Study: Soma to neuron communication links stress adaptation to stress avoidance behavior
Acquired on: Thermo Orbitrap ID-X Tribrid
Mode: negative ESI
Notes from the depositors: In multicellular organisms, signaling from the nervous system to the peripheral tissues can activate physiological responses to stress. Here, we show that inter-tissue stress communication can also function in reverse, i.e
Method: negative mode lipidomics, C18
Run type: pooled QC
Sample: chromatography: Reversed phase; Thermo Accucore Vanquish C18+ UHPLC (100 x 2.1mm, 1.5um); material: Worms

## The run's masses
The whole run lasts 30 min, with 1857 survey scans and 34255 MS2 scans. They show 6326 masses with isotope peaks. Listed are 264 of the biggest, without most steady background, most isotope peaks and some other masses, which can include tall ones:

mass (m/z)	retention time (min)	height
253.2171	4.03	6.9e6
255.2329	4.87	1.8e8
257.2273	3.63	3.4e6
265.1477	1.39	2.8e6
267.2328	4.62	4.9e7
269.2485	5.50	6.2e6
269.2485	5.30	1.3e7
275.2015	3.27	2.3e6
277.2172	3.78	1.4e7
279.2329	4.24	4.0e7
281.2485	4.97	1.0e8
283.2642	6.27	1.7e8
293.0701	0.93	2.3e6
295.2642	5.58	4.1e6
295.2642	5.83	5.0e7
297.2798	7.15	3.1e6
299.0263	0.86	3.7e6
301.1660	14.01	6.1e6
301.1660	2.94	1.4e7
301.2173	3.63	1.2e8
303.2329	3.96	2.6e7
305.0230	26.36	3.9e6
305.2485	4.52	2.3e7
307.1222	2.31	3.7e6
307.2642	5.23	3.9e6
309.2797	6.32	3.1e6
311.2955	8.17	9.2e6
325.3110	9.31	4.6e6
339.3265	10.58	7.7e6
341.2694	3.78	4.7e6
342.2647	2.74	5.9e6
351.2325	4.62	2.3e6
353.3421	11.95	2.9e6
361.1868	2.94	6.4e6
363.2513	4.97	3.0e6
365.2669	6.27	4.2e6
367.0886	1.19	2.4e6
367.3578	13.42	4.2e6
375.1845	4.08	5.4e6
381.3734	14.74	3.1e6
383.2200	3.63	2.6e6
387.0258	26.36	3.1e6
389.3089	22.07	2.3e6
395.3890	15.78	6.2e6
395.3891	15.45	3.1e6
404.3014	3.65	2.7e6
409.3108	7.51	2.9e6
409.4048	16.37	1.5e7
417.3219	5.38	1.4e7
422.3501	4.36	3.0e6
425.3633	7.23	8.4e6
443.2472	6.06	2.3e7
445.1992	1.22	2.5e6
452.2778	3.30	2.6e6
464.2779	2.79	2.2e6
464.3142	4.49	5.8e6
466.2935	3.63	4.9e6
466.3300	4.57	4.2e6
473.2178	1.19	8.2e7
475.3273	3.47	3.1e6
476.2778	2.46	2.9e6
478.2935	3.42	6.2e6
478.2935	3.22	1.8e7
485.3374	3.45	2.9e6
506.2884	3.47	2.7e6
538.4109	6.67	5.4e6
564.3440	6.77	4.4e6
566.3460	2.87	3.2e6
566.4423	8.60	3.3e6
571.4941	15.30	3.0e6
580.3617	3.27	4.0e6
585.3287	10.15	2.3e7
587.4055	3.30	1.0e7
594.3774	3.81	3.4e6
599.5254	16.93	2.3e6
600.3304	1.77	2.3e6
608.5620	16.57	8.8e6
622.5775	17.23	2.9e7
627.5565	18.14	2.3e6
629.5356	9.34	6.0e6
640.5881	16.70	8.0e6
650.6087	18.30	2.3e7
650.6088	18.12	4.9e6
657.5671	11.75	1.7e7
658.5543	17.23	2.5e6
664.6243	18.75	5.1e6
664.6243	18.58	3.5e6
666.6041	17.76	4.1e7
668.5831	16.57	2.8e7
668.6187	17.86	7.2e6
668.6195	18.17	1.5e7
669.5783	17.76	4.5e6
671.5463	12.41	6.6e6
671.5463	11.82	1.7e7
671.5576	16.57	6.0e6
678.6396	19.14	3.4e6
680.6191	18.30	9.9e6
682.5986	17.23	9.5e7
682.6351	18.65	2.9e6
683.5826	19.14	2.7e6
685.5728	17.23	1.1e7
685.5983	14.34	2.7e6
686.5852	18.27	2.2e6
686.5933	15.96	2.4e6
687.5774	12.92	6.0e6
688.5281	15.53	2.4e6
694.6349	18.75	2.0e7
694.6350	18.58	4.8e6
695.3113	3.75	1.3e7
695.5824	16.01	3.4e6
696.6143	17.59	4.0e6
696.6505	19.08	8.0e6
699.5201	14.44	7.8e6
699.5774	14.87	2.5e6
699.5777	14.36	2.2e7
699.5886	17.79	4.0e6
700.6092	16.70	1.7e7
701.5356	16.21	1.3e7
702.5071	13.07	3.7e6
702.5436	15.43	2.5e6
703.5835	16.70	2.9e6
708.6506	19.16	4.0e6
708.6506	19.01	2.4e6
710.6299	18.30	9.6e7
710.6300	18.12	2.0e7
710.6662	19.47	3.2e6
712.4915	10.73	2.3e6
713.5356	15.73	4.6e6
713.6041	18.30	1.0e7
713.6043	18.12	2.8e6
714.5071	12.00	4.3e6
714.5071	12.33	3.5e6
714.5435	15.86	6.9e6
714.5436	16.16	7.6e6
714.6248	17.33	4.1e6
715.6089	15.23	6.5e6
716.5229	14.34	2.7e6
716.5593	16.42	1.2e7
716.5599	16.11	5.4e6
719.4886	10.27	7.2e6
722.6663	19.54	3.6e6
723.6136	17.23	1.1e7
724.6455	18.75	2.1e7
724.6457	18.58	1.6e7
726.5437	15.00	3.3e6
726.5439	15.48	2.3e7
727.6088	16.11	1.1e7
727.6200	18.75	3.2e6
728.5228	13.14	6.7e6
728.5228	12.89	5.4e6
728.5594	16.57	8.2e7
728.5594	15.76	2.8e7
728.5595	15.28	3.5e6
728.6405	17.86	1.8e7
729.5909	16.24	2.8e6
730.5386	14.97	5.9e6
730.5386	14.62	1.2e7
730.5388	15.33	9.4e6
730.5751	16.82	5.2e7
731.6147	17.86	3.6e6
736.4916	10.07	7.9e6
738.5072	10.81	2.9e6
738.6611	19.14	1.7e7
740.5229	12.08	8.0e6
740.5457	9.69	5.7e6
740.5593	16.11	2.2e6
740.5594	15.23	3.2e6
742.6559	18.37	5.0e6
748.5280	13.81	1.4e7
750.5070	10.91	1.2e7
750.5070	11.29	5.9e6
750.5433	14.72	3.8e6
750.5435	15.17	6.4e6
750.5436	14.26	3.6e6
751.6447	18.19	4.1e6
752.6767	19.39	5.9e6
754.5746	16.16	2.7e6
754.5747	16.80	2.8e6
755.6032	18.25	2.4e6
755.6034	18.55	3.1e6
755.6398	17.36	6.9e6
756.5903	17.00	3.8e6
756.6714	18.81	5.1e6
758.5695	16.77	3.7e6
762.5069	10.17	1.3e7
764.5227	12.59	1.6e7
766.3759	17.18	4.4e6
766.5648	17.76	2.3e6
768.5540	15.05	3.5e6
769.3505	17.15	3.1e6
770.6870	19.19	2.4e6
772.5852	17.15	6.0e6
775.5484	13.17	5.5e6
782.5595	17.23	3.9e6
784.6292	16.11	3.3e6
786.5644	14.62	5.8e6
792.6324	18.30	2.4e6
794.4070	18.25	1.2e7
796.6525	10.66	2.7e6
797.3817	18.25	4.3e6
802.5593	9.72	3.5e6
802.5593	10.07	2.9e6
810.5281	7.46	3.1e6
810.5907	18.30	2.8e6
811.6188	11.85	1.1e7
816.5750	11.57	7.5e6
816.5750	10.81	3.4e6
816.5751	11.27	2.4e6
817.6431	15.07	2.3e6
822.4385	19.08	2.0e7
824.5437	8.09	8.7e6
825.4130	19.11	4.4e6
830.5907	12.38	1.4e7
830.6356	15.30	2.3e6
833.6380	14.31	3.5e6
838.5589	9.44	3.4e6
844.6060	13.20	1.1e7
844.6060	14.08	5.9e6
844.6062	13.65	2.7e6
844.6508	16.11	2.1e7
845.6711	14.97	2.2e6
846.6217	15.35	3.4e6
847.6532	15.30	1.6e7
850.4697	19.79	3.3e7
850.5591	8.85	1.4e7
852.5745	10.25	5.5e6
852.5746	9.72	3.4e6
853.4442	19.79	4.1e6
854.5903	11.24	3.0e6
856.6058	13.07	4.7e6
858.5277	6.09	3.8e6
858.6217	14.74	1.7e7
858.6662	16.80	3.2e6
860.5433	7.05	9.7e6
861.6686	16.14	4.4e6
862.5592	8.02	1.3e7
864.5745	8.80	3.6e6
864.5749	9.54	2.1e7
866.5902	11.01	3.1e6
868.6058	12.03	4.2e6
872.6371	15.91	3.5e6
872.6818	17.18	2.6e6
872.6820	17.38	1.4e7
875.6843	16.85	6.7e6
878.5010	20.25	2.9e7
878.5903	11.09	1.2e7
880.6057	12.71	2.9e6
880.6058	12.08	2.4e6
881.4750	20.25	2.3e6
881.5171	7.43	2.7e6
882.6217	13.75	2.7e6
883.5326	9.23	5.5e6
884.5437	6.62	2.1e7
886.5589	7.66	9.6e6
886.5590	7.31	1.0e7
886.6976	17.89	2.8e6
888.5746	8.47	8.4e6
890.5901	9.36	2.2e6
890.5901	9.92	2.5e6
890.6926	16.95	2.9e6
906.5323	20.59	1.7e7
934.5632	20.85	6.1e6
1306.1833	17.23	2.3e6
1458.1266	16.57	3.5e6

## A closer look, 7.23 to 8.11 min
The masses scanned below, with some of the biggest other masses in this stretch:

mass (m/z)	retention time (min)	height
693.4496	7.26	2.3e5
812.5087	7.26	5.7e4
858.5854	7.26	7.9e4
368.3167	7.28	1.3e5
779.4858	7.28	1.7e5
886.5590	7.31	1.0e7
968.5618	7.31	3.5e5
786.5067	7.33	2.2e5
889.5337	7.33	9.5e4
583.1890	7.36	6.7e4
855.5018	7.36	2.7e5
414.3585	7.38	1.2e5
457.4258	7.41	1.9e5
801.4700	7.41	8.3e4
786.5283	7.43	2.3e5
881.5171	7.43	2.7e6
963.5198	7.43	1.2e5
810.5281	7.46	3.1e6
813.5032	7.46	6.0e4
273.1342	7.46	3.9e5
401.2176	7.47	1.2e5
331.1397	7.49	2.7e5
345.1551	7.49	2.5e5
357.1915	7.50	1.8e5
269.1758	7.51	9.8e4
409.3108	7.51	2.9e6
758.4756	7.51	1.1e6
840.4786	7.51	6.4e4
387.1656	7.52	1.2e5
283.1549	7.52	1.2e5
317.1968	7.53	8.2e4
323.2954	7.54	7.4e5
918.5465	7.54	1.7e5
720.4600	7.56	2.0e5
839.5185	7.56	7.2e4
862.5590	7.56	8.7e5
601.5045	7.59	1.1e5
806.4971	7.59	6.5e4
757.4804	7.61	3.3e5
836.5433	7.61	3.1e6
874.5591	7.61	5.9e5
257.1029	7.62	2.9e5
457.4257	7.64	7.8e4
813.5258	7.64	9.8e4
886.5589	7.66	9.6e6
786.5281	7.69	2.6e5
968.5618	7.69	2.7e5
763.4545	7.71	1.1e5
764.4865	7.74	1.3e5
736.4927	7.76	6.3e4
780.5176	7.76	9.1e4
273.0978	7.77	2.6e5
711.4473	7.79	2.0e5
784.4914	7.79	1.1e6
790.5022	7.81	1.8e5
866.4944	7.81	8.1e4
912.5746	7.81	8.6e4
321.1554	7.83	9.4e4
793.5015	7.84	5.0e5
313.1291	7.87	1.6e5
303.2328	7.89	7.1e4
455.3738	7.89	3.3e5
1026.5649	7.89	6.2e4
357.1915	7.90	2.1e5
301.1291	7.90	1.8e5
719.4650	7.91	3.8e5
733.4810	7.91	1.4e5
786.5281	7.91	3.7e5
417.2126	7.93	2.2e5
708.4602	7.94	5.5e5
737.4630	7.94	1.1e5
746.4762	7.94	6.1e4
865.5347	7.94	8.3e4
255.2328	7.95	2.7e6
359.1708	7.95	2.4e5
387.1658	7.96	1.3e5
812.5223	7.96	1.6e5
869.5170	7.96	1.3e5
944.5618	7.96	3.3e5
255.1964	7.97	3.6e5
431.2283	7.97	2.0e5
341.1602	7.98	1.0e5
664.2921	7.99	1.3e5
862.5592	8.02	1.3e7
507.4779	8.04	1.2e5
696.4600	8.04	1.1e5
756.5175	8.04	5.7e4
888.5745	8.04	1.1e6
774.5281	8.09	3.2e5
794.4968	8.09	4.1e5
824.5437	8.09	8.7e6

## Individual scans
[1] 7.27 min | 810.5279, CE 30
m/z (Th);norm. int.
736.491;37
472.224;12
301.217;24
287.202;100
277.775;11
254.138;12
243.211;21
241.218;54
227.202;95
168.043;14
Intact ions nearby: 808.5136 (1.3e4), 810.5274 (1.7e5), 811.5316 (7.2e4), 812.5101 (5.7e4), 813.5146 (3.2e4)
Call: Fragments are those of a phosphatidylcholine. Mass fits PC 34:5, C42H74NO8P, as [M+CH3COO]-. Sum composition; the individual chains are not resolved.
Peaks:
- 168.043 = C4H11NO4P-
- 227.202 = C14H27O2-
- 241.218 = C15H29O2-
- 243.211 = C18H27-
- 287.202 = C19H27O2-
- 301.217 = C20H29O2-
- 472.224 = C23H37O8P-•
- 736.491 = C41H71NO8P- (C3H6O2 lost)

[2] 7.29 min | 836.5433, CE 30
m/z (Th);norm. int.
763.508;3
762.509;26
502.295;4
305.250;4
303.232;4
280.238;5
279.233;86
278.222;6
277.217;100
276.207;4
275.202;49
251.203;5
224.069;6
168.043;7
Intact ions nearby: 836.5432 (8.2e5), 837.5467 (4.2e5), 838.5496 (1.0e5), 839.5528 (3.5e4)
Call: Fragments are those of a phosphatidylcholine. Mass fits PC 36:6, C44H76NO8P, as [M+CH3COO]-. Sum composition; the individual chains are not resolved.
Peaks:
- 168.043 = C4H11NO4P-
- 224.069 = C7H15NO5P-
- 275.202 = C18H27O2-
- 277.217 = C18H29O2-
- 279.233 = C18H31O2-
- 303.232 = C20H31O2-
- 762.509 = C43H73NO8P- (C3H6O2 lost)

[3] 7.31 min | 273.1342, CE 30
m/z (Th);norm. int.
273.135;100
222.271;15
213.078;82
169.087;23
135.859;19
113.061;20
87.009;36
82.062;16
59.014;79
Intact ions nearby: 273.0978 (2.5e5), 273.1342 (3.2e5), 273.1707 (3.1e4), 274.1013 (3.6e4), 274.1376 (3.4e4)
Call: Ion formula C13H21O6-; adduct and structure open.
Peaks:
- 59.014 = C2H3O2-
- 87.009 = C3H3O3-
- 113.061 = C6H9O2-
- 169.087 = C9H13O3-
- 213.078 = C10H13O5- (C3H8O lost)
- 273.135 = precursor

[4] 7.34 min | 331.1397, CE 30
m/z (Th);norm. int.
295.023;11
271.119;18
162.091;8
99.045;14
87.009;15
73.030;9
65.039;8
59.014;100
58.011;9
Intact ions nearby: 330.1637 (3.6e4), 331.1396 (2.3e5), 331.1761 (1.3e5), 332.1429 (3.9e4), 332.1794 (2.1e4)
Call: Ion formula C15H23O8-; adduct and structure open.
Peaks:
- 59.014 = C2H3O2-
- 65.039 = C5H5-
- 73.030 = C3H5O2-
- 87.009 = C3H3O3-
- 99.045 = C5H7O2-
- 271.119 = C13H19O6- (C2H4O2 lost)

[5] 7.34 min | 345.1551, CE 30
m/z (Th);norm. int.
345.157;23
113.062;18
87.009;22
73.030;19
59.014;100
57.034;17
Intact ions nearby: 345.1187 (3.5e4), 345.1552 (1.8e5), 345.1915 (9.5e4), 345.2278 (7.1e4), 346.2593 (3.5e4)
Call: Ion formula C16H25O8-; adduct and structure open.
Peaks:
- 57.034 = C3H5O-
- 59.014 = C2H3O2-
- 73.030 = C3H5O2-
- 87.009 = C3H3O3-
- 113.062 = C6H9O2-
- 345.157 = precursor

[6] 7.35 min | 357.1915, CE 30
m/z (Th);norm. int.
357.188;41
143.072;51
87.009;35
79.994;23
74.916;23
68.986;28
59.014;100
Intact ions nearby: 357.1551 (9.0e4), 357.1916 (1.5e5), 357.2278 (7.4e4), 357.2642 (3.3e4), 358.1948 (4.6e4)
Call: Ion formula C18H29O7-; adduct and structure open.
Peaks:
- 59.014 = C2H3O2-
- 87.009 = C3H3O3-
- 143.072 = C7H11O3-
- 357.188 = precursor

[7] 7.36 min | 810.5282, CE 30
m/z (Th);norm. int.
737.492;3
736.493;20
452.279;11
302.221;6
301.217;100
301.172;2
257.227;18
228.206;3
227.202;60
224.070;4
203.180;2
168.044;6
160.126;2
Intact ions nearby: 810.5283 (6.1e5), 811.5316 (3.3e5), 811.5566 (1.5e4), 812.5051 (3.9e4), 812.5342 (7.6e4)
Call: Fragments are those of a phosphatidylcholine. Mass fits PC 14:0_20:5, C42H74NO8P, as [M+CH3COO]-. Double-bond positions are not determined.
Peaks:
- 168.044 = C4H11NO4P-
- 227.202 = C14H27O2-
- 257.227 = C19H29-
- 301.217 = C20H29O2-
- 452.279 = C21H43NO7P-
- 736.493 = C41H71NO8P- (C3H6O2 lost)

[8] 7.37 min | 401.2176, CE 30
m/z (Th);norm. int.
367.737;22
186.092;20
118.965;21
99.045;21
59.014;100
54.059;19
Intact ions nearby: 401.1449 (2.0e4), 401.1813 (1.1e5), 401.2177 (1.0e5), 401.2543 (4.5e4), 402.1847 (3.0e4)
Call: Ion formula C20H33O8-; adduct and structure open.
Peaks:
- 59.014 = C2H3O2-
- 99.045 = C5H7O2-

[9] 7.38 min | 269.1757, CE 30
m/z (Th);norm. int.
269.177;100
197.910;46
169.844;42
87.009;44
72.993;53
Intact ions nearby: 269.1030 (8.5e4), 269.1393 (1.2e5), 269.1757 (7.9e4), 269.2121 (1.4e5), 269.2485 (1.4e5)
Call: Ion formula C15H25O4-; adduct and structure open.
Peaks:
- 72.993 = C2HO3-
- 87.009 = C3H3O3-
- 269.177 = precursor

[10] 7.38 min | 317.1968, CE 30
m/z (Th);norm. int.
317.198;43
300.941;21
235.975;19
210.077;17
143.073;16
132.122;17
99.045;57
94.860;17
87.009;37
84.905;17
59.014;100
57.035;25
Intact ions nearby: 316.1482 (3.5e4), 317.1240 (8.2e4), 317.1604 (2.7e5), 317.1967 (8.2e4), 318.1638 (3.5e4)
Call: Ion formula C16H29O6-; adduct and structure open. This scan alone may not settle the call. The spectrum may be mixed.
Peaks:
- 57.035 = C3H5O-
- 59.014 = C2H3O2-
- 87.009 = C3H3O3-
- 99.045 = C5H7O2-
- 317.198 = precursor

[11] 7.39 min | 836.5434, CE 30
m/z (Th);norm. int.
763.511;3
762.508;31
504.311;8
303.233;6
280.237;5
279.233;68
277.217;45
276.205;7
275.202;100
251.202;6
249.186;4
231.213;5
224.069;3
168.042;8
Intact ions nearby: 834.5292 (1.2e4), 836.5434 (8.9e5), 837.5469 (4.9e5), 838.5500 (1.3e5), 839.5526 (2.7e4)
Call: [M+CH3COO]- of PC 36:6, C44H76NO8P (rule-based lipid annotation). Only the total of carbons and double bonds is known.
Peaks:
- 168.042 = C4H11NO4P-
- 231.213 = C17H27-
- 251.202 = C16H27O2-
- 275.202 = C18H27O2-
- 277.217 = C18H29O2-
- 279.233 = C18H31O2-
- 303.233 = C20H31O2-
- 504.311 = C25H47NO7P-
- 762.508 = C43H73NO8P- (C3H6O2 lost)

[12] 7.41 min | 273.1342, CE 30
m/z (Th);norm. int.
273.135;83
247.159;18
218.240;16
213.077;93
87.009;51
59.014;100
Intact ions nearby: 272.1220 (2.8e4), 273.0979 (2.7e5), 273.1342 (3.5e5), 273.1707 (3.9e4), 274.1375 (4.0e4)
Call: Ion formula C13H21O6-; adduct and structure open.
Peaks:
- 59.014 = C2H3O2-
- 87.009 = C3H3O3-
- 213.077 = C10H13O5- (C3H8O lost)
- 273.135 = precursor

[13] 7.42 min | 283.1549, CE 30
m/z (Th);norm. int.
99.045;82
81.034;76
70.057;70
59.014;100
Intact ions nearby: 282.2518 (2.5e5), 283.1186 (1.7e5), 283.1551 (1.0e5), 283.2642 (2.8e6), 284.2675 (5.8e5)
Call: Ion formula C15H23O5-; adduct and structure open.
Peaks:
- 59.014 = C2H3O2-
- 81.034 = C5H5O-
- 99.045 = C5H7O2-

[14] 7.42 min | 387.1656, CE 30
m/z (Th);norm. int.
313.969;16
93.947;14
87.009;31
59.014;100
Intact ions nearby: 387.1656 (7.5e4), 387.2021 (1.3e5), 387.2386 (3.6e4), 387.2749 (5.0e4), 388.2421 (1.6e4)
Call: Ion formula C18H27O9-; adduct and structure open.
Peaks:
- 59.014 = C2H3O2-
- 87.009 = C3H3O3-

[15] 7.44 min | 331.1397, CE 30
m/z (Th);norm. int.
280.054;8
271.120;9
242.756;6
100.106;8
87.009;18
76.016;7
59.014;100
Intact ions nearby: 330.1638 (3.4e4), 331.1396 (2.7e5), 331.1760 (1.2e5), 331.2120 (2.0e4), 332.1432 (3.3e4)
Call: Ion formula C15H23O8-; adduct and structure open.
Peaks:
- 59.014 = C2H3O2-
- 87.009 = C3H3O3-
- 271.120 = C13H19O6- (C2H4O2 lost)

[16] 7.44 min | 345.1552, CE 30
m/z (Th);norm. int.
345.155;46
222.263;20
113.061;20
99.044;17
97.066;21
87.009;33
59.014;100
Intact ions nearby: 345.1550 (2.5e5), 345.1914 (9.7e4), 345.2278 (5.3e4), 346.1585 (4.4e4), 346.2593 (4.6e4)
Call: Ion formula C16H25O8-; adduct and structure open.
Peaks:
- 59.014 = C2H3O2-
- 87.009 = C3H3O3-
- 97.066 = C6H9O-
- 99.044 = C5H7O2-
- 113.061 = C6H9O2-
- 345.155 = precursor

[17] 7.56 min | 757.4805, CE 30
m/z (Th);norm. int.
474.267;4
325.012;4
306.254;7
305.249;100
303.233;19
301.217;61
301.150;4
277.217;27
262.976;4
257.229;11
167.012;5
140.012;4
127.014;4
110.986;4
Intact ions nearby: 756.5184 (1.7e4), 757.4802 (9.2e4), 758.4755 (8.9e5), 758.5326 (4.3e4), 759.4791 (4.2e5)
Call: C44H70O8P-; most likely C44H71O8P as [M-H]-. No structure assigned. Class: Glycerophospholipids.
Peaks:
- 110.986 = CH4O4P-
- 167.012 = C4H8O5P-
- 277.217 = C18H29O2-
- 301.217 = C20H29O2-
- 303.233 = C20H31O2-
- 305.249 = C20H33O2-
Structure candidates for C44H71O8P [M-H]-, most likely first:
- 14% CCC=CCC=CCC=CCC=CCC=CCCCC(=O)OC(COC(=O)CCCC=CCC=CCC=CCCCCCCCC)COP(=O)(O)OC (in silico)
- 86% other

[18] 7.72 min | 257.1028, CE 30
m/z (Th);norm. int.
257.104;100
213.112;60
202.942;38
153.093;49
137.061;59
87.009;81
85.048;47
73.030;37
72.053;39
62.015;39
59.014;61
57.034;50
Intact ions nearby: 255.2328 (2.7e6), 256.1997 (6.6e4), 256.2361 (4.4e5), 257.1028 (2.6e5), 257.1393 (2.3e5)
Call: Ion formula C12H17O6-; adduct and structure open.
Peaks:
- 57.034 = C3H5O-
- 59.014 = C2H3O2-
- 73.030 = C3H5O2-
- 87.009 = C3H3O3-
- 137.061 = C8H9O2-
- 153.093 = C9H13O2-
- 257.104 = precursor

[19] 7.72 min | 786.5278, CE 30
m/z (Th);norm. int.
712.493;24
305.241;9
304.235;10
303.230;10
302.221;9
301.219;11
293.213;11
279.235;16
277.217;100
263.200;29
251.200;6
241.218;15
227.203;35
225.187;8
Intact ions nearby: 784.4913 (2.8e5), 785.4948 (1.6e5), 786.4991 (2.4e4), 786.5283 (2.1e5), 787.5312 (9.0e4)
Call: phosphatidylcholine; PC 32:3; C40H74NO8P; [M+CH3COO]-. Sum composition; the individual chains are not resolved.
Peaks:
- 241.218 = C15H29O2-
- 277.217 = C18H29O2-
- 293.213 = C18H29O3-
- 712.493 = C39H71NO8P- (C3H6O2 lost)

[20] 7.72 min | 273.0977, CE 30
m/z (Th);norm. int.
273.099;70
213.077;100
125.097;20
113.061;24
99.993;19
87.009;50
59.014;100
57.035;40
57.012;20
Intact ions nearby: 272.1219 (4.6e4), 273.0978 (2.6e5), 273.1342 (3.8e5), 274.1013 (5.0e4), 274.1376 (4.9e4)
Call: Ion formula C12H17O7-; adduct and structure open.
Peaks:
- 57.035 = C3H5O-
- 59.014 = C2H3O2-
- 87.009 = C3H3O3-
- 113.061 = C6H9O2-
- 125.097 = C8H13O-
- 213.077 = C10H13O5- (C2H4O2 lost)
- 273.099 = precursor

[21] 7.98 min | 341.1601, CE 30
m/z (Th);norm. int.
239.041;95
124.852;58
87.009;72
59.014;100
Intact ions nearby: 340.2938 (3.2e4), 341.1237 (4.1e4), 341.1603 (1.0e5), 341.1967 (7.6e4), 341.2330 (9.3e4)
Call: Tentative composition C17H25O7-. The spectrum may be mixed.
Peaks:
- 59.014 = C2H3O2-
- 87.009 = C3H3O3-

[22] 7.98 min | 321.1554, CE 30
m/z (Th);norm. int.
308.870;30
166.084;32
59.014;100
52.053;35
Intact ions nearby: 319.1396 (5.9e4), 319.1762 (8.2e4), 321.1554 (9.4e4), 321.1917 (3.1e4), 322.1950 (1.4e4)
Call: Tentative composition C14H25O8-. This scan alone may not settle the call.
Peaks:
- 59.014 = C2H3O2-

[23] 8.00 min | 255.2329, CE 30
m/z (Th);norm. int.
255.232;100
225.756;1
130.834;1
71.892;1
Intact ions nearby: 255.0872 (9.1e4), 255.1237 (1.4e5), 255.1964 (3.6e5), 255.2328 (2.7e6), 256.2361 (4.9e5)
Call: Tentative composition C16H31O2-. This scan alone may not settle the call.

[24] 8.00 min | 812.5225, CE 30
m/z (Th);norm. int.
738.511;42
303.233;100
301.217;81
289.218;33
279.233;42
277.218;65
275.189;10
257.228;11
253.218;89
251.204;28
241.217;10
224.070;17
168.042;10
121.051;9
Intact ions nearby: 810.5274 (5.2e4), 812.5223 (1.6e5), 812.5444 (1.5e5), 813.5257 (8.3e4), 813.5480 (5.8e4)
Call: C47H75NO8P-; most likely C47H76NO8P as [M-H]-. No structure assigned. Class: Glycerophospholipids.
Peaks:
- 121.051 = C4H9O4-
- 168.042 = C4H11NO4P-
- 224.070 = C7H15NO5P-
- 241.217 = C15H29O2-
- 253.218 = C16H29O2-
- 257.228 = C19H29-
- 277.218 = C18H29O2-
- 279.233 = C18H31O2-
- 289.218 = C19H29O2-
- 301.217 = C20H29O2-
- 303.233 = C20H31O2-
Structure candidates for C47H76NO8P [M-H]-, most likely first:
- 26% CCC=CCC=CCC=CCC=CCC=CCCCC(=O)OC(COC(=O)CCCCCCC=CCC=CCC=CCC=CCC)COP(=O)(O)OCCN(C)C
- 5% CCC=CCC=CCC=CCC=CCC=CCC=CCCC(=O)OCC(COP(=O)(O)OCCN(C)C)OC(=O)CCCCCCCC=CCC=CCC=CCC
- 5% PE-NMe2(18:3(6Z,9Z,12Z)/22:6(4Z,7Z,10Z,13Z,16Z,19Z)), CCC=CCC=CCC=CCC=CCC=CCC=CCCC(=O)OC(COC(=O)CCCCC=CCC=CCC=CCCCCC)COP(=O)(O)OCCN(C)C
- 64% other

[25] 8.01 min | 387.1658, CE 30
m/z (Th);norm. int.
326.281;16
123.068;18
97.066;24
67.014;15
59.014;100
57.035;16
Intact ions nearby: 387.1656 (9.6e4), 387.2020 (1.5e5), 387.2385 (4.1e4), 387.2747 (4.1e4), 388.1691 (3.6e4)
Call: Tentative composition C18H27O9-. The spectrum may be mixed.
Peaks:
- 57.035 = C3H5O-
- 59.014 = C2H3O2-
- 97.066 = C6H9O-

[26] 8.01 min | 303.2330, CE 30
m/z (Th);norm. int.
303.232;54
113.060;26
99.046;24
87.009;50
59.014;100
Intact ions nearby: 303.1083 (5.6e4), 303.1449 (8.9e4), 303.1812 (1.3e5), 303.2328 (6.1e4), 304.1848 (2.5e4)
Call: Tentative composition C20H31O2-. This scan alone may not settle the call. The spectrum may be mixed.
Peaks:
- 59.014 = C2H3O2-
- 99.046 = C5H7O2-
- 113.060 = C6H9O2-
- 303.232 = precursor

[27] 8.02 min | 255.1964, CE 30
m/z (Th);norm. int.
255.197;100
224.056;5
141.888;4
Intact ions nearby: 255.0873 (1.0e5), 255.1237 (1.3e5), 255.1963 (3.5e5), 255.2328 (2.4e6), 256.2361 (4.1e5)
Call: Ion formula C15H27O3-; adduct and structure open. This scan alone may not settle the call. The spectrum may be mixed.

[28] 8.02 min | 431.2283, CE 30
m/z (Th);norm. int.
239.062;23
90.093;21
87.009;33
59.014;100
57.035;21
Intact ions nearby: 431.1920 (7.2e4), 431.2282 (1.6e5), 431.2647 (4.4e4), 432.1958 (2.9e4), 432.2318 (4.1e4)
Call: Tentative composition C21H35O9-.
Peaks:
- 57.035 = C3H5O-
- 59.014 = C2H3O2-
- 87.009 = C3H3O3-

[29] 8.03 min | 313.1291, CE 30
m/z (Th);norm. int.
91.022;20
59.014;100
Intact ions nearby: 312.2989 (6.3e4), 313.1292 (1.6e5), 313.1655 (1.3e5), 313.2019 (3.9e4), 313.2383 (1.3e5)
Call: Tentative composition C15H21O7-. This scan alone may not settle the call. The spectrum may be mixed.
Peaks:
- 59.014 = C2H3O2-

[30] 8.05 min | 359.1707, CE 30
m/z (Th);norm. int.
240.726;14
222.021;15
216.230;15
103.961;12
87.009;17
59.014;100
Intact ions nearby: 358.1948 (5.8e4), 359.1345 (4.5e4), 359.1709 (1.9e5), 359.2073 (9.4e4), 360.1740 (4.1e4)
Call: Tentative composition C17H27O8-.
Peaks:
- 59.014 = C2H3O2-
- 87.009 = C3H3O3-

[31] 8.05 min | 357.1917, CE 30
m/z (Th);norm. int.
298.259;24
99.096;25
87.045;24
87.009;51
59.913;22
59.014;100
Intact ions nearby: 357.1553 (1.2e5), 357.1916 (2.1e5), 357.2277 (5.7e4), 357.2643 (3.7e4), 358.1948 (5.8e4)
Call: Ion formula C18H29O7-; adduct and structure open. This scan alone may not settle the call. The spectrum may be mixed.
Peaks:
- 59.014 = C2H3O2-
- 87.009 = C3H3O3-
- 87.045 = C4H7O2-

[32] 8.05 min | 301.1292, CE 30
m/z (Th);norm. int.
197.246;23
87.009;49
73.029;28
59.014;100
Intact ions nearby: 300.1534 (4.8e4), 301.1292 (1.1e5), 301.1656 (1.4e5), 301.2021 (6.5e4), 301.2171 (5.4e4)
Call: Tentative composition C14H21O7-. The spectrum may be mixed.
Peaks:
- 59.014 = C2H3O2-
- 73.029 = C3H5O2-
- 87.009 = C3H3O3-

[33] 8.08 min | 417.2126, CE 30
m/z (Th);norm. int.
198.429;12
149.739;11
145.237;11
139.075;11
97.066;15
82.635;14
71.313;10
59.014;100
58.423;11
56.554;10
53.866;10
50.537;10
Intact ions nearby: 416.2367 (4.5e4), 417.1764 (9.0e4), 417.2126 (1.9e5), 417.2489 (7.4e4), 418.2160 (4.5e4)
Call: Tentative composition C20H33O9-. The spectrum may be mixed.
Peaks:
- 59.014 = C2H3O2-
- 97.066 = C6H9O-

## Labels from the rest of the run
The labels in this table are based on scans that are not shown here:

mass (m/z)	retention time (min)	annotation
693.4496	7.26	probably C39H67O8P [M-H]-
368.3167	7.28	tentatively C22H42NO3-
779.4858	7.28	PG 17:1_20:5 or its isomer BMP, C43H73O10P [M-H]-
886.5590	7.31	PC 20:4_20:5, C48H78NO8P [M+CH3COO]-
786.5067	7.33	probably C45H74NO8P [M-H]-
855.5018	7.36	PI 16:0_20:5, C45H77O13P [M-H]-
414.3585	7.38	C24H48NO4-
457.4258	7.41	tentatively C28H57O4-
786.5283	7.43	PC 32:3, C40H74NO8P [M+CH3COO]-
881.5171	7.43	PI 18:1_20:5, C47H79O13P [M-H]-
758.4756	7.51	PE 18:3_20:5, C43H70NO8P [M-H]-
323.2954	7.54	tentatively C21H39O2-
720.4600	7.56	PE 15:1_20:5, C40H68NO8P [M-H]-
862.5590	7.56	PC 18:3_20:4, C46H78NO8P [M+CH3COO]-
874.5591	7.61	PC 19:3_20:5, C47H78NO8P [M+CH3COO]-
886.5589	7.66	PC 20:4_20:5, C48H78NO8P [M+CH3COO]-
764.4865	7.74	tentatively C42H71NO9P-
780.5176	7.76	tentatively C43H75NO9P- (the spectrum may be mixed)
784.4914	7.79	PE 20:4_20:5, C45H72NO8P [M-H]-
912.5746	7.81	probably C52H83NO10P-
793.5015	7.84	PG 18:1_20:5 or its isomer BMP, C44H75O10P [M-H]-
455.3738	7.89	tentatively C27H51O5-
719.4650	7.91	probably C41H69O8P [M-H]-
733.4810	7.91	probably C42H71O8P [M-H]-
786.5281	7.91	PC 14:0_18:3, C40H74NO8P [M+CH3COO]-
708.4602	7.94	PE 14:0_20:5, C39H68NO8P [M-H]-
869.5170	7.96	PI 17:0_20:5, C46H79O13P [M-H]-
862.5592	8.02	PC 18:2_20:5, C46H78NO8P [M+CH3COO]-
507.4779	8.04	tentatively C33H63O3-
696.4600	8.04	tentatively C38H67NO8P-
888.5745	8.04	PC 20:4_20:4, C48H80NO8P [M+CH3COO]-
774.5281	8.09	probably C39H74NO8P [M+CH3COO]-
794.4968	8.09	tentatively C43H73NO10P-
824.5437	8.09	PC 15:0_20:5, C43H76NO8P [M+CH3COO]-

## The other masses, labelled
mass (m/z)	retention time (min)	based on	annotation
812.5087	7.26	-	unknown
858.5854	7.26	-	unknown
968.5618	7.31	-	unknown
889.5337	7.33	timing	probably [M+NO3]- of the molecule that gives 886.5590 (PC 20:4_20:5)
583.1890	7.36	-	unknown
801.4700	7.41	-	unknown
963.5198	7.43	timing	probably [M-H+CH3COONa]- of the molecule that gives 881.5171 (PI 18:1_20:5)
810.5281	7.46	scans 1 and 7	PC 34:5, C42H74NO8P [M+CH3COO]-
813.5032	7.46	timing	probably [M+NO3]- of the molecule that gives 810.5281 (PC 34:5)
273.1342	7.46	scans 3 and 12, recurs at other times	C13H21O6- (perhaps background, or a peak's tail)
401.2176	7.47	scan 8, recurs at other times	C20H33O8- (perhaps background, or a peak's tail)
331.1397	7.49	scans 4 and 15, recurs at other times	C15H23O8- (perhaps background, or a peak's tail)
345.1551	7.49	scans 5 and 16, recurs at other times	C16H25O8- (perhaps background, or a peak's tail)
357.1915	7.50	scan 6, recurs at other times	C18H29O7- (perhaps background, or a peak's tail)
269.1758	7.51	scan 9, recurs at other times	C15H25O4- (perhaps background, or a peak's tail)
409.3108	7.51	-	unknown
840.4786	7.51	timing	probably [M-H+CH3COONa]- of the molecule that gives 758.4756 (PE 18:3_20:5)
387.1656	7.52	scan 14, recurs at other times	C18H27O9- (perhaps background, or a peak's tail)
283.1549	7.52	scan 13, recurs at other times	C15H23O5- (perhaps background, or a peak's tail)
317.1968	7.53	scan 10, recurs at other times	probably C16H29O6- (the spectrum may be mixed) (perhaps background, or a peak's tail)
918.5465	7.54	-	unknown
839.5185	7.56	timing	probably [M+NO3]- of the molecule that gives 836.5433 (PC 36:6)
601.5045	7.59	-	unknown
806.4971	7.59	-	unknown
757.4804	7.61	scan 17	probably C44H71O8P [M-H]-
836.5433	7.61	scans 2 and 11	PC 36:6, C44H76NO8P [M+CH3COO]-
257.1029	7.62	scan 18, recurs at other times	C12H17O6- (perhaps background, or a peak's tail)
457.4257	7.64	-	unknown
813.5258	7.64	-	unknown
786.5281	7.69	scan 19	PC 32:3, C40H74NO8P [M+CH3COO]-
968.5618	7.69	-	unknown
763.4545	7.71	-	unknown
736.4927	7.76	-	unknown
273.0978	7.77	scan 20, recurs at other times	C12H17O7- (perhaps background, or a peak's tail)
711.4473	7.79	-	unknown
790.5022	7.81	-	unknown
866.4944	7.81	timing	probably [M-H+CH3COONa]- of the molecule that gives 784.4914 (PE 20:4_20:5)
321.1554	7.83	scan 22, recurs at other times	tentatively C14H25O8- (perhaps background, or a peak's tail)
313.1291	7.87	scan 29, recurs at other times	tentatively C15H21O7- (the spectrum may be mixed) (perhaps background, or a peak's tail)
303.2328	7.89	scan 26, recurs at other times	tentatively C20H31O2- (the spectrum may be mixed) (perhaps background, or a peak's tail)
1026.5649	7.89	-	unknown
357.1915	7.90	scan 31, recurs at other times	probably C18H29O7- (the spectrum may be mixed) (perhaps background, or a peak's tail)
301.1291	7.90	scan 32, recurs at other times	tentatively C14H21O7- (the spectrum may be mixed) (perhaps background, or a peak's tail)
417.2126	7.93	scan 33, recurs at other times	tentatively C20H33O9- (the spectrum may be mixed) (perhaps background, or a peak's tail)
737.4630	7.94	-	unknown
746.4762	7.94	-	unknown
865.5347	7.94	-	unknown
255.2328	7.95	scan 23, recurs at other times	tentatively C16H31O2- (perhaps background, or a peak's tail)
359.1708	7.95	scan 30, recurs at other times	tentatively C17H27O8- (perhaps background, or a peak's tail)
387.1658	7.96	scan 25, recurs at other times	tentatively C18H27O9- (the spectrum may be mixed) (perhaps background, or a peak's tail)
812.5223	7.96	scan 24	probably C47H76NO8P [M-H]-
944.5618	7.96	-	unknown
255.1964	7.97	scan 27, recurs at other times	probably C15H27O3- (the spectrum may be mixed) (perhaps background, or a peak's tail)
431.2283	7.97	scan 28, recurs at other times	tentatively C21H35O9- (perhaps background, or a peak's tail)
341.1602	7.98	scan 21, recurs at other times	tentatively C17H25O7- (the spectrum may be mixed) (perhaps background, or a peak's tail)
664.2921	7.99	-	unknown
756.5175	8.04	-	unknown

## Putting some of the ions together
- At 7.31 min, 2 masses probably come from one molecule, PC 20:4_20:5 (C48H78NO8P): 886.5590 [M+CH3COO]- and 889.5337 [M+NO3]-.
- At 7.43 min, 2 masses probably come from one molecule, PI 18:1_20:5 (C47H79O13P): 881.5171 [M-H]- and 963.5198 [M-H+CH3COONa]-.
- At 7.46 min, 2 masses probably come from one molecule, PC 34:5 (C42H74NO8P): 810.5281 [M+CH3COO]- and 813.5032 [M+NO3]-.
- At 7.51 min, 2 masses probably come from one molecule, PE 18:3_20:5 (C43H70NO8P): 758.4756 [M-H]- and 840.4786 [M-H+CH3COONa]-.
- At 7.61 min, 2 masses probably come from one molecule, PC 36:6 (C44H76NO8P): 836.5433 [M+CH3COO]- and 839.5185 [M+NO3]-.
- At 7.79 min, 2 masses probably come from one molecule, PE 20:4_20:5 (C45H72NO8P): 784.4914 [M-H]- and 866.4944 [M-H+CH3COONa]-.